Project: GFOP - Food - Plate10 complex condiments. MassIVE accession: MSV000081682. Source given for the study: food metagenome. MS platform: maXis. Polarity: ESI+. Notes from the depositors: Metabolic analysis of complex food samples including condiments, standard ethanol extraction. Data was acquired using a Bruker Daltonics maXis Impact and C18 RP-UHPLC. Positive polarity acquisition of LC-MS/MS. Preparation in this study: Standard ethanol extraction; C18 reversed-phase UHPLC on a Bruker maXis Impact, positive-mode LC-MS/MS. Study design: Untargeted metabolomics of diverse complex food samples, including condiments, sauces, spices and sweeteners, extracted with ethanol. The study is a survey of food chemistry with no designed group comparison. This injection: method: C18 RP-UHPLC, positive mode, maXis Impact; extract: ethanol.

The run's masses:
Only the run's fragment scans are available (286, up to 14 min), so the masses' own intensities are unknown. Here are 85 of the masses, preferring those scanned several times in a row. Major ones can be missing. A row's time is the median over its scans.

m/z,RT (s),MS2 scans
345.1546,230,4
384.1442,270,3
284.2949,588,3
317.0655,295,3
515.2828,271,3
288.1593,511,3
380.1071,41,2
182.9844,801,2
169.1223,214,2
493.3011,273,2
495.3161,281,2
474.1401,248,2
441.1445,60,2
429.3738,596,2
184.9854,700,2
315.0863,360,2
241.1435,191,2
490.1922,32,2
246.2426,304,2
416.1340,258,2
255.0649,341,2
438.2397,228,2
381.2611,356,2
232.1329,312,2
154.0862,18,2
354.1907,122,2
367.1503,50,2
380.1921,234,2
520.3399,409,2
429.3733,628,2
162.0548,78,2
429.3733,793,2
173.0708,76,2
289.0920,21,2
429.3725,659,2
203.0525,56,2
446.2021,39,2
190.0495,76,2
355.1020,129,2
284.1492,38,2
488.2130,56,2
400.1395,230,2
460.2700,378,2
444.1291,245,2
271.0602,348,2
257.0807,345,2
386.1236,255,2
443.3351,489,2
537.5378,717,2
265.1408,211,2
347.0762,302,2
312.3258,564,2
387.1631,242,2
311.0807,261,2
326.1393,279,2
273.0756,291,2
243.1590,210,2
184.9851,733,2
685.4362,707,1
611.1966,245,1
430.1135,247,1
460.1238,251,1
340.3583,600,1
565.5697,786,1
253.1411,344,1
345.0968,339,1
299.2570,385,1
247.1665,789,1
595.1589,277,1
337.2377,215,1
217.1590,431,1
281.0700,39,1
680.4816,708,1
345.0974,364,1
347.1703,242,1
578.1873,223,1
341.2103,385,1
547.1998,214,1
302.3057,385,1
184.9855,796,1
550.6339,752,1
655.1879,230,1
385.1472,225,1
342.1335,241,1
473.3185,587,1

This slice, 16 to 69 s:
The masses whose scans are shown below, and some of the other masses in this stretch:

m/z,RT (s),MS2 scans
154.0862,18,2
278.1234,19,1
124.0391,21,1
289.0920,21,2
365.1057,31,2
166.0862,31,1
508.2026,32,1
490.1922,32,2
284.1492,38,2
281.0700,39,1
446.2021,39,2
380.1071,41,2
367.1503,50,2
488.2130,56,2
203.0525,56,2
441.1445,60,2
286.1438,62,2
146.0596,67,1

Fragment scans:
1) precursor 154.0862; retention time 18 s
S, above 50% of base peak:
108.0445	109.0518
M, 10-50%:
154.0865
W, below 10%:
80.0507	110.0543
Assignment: C8H12NO2+; most likely C8H11NO2 as [M+H]+. No structure assigned.
Fragment ions:
- 108.0445 C6H6NO+ (loss of C2H6O)
- 109.0518 C6H7NO+•
- 154.0865 C8H12NO2+ (precursor)

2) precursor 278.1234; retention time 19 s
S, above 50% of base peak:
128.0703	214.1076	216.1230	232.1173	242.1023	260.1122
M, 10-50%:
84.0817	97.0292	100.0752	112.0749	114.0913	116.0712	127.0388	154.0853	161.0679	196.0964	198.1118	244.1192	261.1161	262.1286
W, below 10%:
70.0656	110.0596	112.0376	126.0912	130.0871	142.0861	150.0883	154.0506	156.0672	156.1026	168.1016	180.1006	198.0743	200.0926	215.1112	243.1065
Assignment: C11H20NO7+; most likely C11H19NO7 as [M+H]+. No structure assigned. Class: Carboxylic acids and derivatives.
Structure candidates for C11H19NO7 [M+H]+, most likely first:
- O=C(CN1CCCC1C(=O)O)C(O)C(O)C(O)CO, p=25%
- O=C(O)C1CCCN1CC1(O)OCC(O)C(O)C1O, p=12%
- N-(1-Deoxy-1-fructosyl)proline, O=C(O)C1CCCN1CC1(O)OC(CO)C(O)C1O, p=7%
- O=C(O)C1CCCN1C1C(O)OC(CO)C(O)C1O, p=5%
- other, p=51%
Fragment ions:
- 70.0656 C4H8N+
- 97.0292 C5H5O2+
- 100.0752 C5H10NO+
- 110.0596 C6H8NO+
- 112.0749 C6H10NO+
- 114.0913 C6H12NO+
- 116.0712 C5H10NO2+
- 126.0912 C7H12NO+
- 127.0388 C6H7O3+
- 128.0703 C6H10NO2+
- 142.0861 C7H12NO2+
- 154.0853 C8H12NO2+
- 168.1016 C9H14NO2+
- 180.1006 C10H14NO2+
- 196.0964 C10H14NO3+
- 198.1118 C10H16NO3+ (loss of CH4O4)
- 214.1076 C10H16NO4+ (loss of CH2O2 + H2O)
- 216.1230 C10H18NO4+ (loss of CH2O3)
- 232.1173 C10H18NO5+ (loss of CH2O2)
- 242.1023 C11H16NO5+ (loss of 2 H2O)
- 260.1122 C11H18NO6+ (loss of H2O)

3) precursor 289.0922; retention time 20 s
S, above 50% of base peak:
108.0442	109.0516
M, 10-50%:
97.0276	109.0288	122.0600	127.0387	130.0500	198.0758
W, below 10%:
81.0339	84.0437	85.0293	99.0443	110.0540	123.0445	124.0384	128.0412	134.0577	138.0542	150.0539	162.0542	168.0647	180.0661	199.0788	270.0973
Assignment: The ion is C12H17O8+. This scan alone may not settle the call. Some main peaks are unassigned, so the spectrum may be mixed.

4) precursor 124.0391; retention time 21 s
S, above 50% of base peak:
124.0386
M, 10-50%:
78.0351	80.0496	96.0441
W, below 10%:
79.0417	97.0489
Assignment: Likely nicotinic acid, O=C(O)c1cccnc1 (C6H5NO2, [M+H]+). Class: Pyridines and derivatives.
Structure candidates for C6H5NO2 [M+H]+, most likely first:
- nicotinic acid, O=C(O)c1cccnc1, p=88%
- other, p=12%
Fragment ions:
- 79.0417 C5H5N+•
- 80.0496 C5H6N+ (loss of CO2)
- 96.0441 C5H6NO+ (loss of CO)
- 124.0386 C6H6NO2+ (precursor)

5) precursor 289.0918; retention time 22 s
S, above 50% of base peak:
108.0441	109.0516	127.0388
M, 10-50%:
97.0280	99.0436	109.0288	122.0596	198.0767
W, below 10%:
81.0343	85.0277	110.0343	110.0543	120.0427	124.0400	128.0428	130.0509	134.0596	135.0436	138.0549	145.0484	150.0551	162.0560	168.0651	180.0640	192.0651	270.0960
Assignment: The ion is C12H17O8+. This scan alone may not settle the call. Some main peaks are unassigned, so the spectrum may be mixed.

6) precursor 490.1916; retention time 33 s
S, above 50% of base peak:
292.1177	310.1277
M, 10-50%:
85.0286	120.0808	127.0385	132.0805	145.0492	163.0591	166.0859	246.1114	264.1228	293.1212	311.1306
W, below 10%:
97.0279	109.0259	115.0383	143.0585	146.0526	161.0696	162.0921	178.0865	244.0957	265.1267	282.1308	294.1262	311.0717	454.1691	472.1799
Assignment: The ion is C21H32NO12+.
Fragment ions:
- 85.0286 C4H5O2+
- 97.0279 C5H5O2+
- 120.0808 C8H10N+
- 127.0385 C6H7O3+
- 132.0805 C9H10N+
- 145.0492 C6H9O4+
- 163.0591 C6H11O5+
- 166.0859 C9H12NO2+
- 178.0865 C10H12NO2+
- 244.0957 C14H14NO3+
- 246.1114 C14H16NO3+
- 264.1228 C14H18NO4+
- 292.1177 C15H18NO5+
- 310.1277 C15H20NO6+
- 472.1799 C21H30NO11+ (loss of H2O)

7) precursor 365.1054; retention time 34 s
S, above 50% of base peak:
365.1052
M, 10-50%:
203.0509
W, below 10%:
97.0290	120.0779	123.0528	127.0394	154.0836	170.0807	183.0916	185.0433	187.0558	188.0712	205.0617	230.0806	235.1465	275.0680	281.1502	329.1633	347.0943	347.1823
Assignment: C12H22NaO11+; most likely C12H22O11 as [M+Na]+. No structure assigned.

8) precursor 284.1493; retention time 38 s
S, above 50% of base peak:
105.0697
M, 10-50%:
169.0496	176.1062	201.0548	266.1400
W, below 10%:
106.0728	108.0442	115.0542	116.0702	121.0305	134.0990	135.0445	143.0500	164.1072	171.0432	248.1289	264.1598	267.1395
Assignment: [M+H]+ of C14H21NO5; a weak lead is 3,4,5,6-tetrahydroxy-2-(2-phenylethylamino)hexanal, O=CC(NCCc1ccccc1)C(O)C(O)C(O)CO or something close to it.
Structure candidates for C14H21NO5 [M+H]+, most likely first:
- 3,4,5,6-tetrahydroxy-2-(2-phenylethylamino)hexanal, O=CC(NCCc1ccccc1)C(O)C(O)C(O)CO, p=10%
- OCC1OC(O)C(NCCc2ccccc2)C(O)C1O (in silico), p=4%
- other, p=86%
Fragment ions:
- 105.0697 C8H9+
- 108.0442 C6H6NO+
- 116.0702 C5H10NO2+
- 135.0445 C8H7O2+
- 164.1072 C10H14NO+
- 169.0496 C8H9O4+
- 171.0432 C11H7O2+
- 176.1062 C11H14NO+
- 248.1289 C14H18NO3+ (loss of 2 H2O)

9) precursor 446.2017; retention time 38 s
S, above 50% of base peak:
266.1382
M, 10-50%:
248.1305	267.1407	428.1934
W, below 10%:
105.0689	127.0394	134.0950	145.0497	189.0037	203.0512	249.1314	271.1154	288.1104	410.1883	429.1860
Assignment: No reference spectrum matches. No formula scored well. Mass differences fit C6H12O6 to 266.1382. Small ions: 127.0394 C6H7O3+, 105.0689 C8H9+.

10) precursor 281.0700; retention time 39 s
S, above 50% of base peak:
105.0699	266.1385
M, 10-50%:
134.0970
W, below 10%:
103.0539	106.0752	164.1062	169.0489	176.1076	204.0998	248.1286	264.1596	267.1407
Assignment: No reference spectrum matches. No formula scored well. Small ions: 134.0970 C9H12N+, 105.0699 C8H9+.

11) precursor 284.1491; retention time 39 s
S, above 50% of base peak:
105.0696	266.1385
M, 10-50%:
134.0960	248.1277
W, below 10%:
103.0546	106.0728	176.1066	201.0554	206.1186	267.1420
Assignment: C14H22NO5+; most likely C14H21NO5 as [M+H]+. No structure assigned.
Structure candidates for C14H21NO5 [M+H]+, most likely first:
- 3,4,5,6-tetrahydroxy-2-(2-phenylethylamino)hexanal, O=CC(NCCc1ccccc1)C(O)C(O)C(O)CO, p=14%
- OCC1OC(O)(CNCCc2ccccc2)C(O)C1O (in silico), p=5%
- OC1COC(O)(CNCCc2ccccc2)C(O)C1O (in silico), p=5%
- OCC1(O)OC(CNCCc2ccccc2)C(O)C1O, p=3%
- other, p=73%
Fragment ions:
- 105.0696 C8H9+
- 134.0960 C9H12N+
- 248.1277 C14H18NO3+ (loss of 2 H2O)
- 266.1385 C14H20NO4+ (loss of H2O)

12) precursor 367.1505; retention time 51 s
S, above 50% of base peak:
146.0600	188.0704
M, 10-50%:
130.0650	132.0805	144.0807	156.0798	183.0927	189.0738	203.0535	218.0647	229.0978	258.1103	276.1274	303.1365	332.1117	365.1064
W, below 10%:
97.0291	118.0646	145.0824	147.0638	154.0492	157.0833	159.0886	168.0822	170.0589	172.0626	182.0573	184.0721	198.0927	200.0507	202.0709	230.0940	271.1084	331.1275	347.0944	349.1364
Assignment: Tentatively 1-beta-D-Glucopyranosyl-L-tryptophan, NC(Cc1cn(C2OC(CO)C(O)C(O)C2O)c2ccccc12)C(=O)O (C17H22N2O7, [M+H]+). Class: Nucleoside and nucleotide analogues.
Structure candidates for C17H22N2O7 [M+H]+, most likely first:
- 1-beta-D-Glucopyranosyl-L-tryptophan, NC(Cc1cn(C2OC(CO)C(O)C(O)C2O)c2ccccc12)C(=O)O, p=70%
- Tryptophan 2-C-mannoside, NC(Cc1c(C2OC(CO)C(O)C(O)C2O)[nH]c2ccccc12)C(=O)O, p=9%
- other, p=21%
Fragment ions:
- 97.0291 C5H5O2+
- 118.0646 C8H8N+
- 130.0650 C9H8N+
- 132.0805 C9H10N+
- 144.0807 C10H10N+
- 146.0600 C9H8NO+
- 154.0492 C7H8NO3+
- 156.0798 C11H10N+
- 170.0589 C11H8NO+
- 188.0704 C11H10NO2+
- 202.0709 C8H12NO5+
- 218.0647 C8H12NO6+
- 229.0978 C13H13N2O2+
- 258.1103 C12H18O6+•
- 271.1084 C15H15N2O3+
- 331.1275 C17H19N2O5+ (loss of 2 H2O)
- 332.1117 C17H18NO6+ (loss of H2O + NH3)

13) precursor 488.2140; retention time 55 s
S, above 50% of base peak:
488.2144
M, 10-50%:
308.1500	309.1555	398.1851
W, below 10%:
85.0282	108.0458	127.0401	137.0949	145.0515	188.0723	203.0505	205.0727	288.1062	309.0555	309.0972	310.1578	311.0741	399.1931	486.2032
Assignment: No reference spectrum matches. No formula scored well. Mass differences fit C6H12O6 to 308.1500. Small ions: 85.0282 C4H5O2+.

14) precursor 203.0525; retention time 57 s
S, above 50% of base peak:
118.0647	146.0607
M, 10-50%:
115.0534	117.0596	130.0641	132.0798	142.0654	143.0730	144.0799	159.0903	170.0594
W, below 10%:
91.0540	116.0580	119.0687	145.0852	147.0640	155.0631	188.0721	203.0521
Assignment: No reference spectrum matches. No formula scored well. Small ions: 142.0654 C10H8N+, 132.0798 C9H10N+, 115.0534 C9H7+, 91.0540 C7H7+.

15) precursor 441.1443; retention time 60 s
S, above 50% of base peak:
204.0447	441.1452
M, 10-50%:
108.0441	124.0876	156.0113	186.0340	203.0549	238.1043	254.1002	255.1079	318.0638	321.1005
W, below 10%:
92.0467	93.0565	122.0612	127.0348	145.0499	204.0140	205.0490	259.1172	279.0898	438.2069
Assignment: Likely Cc1cc(C)nc(NS(=O)(=O)c2ccc(NC3OC(CO)C(O)C(O)C3O)cc2)n1 (C18H24N4O7S, [M+H]+). Class: Benzene and substituted derivatives.
Structure candidates for C18H24N4O7S [M+H]+, most likely first:
- Cc1cc(C)nc(NS(=O)(=O)c2ccc(NC3OC(CO)C(O)C(O)C3O)cc2)n1, p=74%
- other, p=26%
Fragment ions:
- 108.0441 C6H6NO+
- 156.0113 C6H6NO2S+
- 204.0140 C6H6NO7+
- 254.1002 C16H16NS+
- 255.1079 C10H15N4O4+
- 318.0638 C12H16NO7S+ (piece *S(=O)(=O)c1ccc(NC2OC(CO)C(O)C(O)C2O)cc1)
- 441.1452 C18H25N4O7S+ (precursor)

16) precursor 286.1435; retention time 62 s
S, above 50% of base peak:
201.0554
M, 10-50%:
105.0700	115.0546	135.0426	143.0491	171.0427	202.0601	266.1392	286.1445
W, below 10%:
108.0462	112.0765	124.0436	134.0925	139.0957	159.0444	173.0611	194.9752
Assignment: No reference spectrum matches. No formula scored well. Small ions: 115.0546 C9H7+, 105.0700 C8H9+.

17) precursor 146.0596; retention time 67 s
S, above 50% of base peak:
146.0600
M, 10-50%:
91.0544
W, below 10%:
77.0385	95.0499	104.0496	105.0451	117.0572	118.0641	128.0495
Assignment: The ion is C9H8NO+. Class: Quinolines and derivatives.
Fragment ions:
- 77.0385 C6H5+ (loss of C3H3NO)
- 91.0544 C7H7+ (loss of C2HNO)
- 104.0496 C7H6N+ (loss of C2H2O)
- 117.0572 C8H7N+•
- 118.0641 C8H8N+ (loss of CO)
- 128.0495 C9H6N+ (loss of H2O)
- 146.0600 C9H8NO+ (precursor)

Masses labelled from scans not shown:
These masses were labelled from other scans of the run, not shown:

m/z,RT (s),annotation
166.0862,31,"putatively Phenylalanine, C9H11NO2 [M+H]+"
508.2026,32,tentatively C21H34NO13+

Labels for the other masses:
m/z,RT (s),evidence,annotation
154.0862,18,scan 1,probably C8H11NO2 [M+H]+
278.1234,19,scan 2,probably C11H19NO7 [M+H]+
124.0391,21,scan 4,"likely nicotinic acid, C6H5NO2 [M+H]+"
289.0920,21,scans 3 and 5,probably C12H17O8+ (the spectrum may be mixed)
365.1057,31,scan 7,probably C12H22O11 [M+Na]+
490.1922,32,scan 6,C21H32NO12+
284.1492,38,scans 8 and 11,"tentatively 3,4,5,6-tetrahydroxy-2-(2-phenylethylamino)hexanal or an isomer, C14H21NO5 [M+H]+"
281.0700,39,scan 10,unknown
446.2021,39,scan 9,unknown
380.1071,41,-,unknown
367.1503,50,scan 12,"tentatively 1-beta-D-Glucopyranosyl-L-tryptophan, C17H22N2O7 [M+H]+"
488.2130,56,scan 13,unknown
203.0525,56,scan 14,unknown
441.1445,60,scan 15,"likely Cc1cc(C)nc(NS(=O)(=O)c2ccc(NC3OC(CO)C(O)C(O)C3O)cc2)n1, C18H24N4O7S [M+H]+"
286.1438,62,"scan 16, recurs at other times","unknown (perhaps background, or a peak's tail)"
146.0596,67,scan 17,C9H8NO+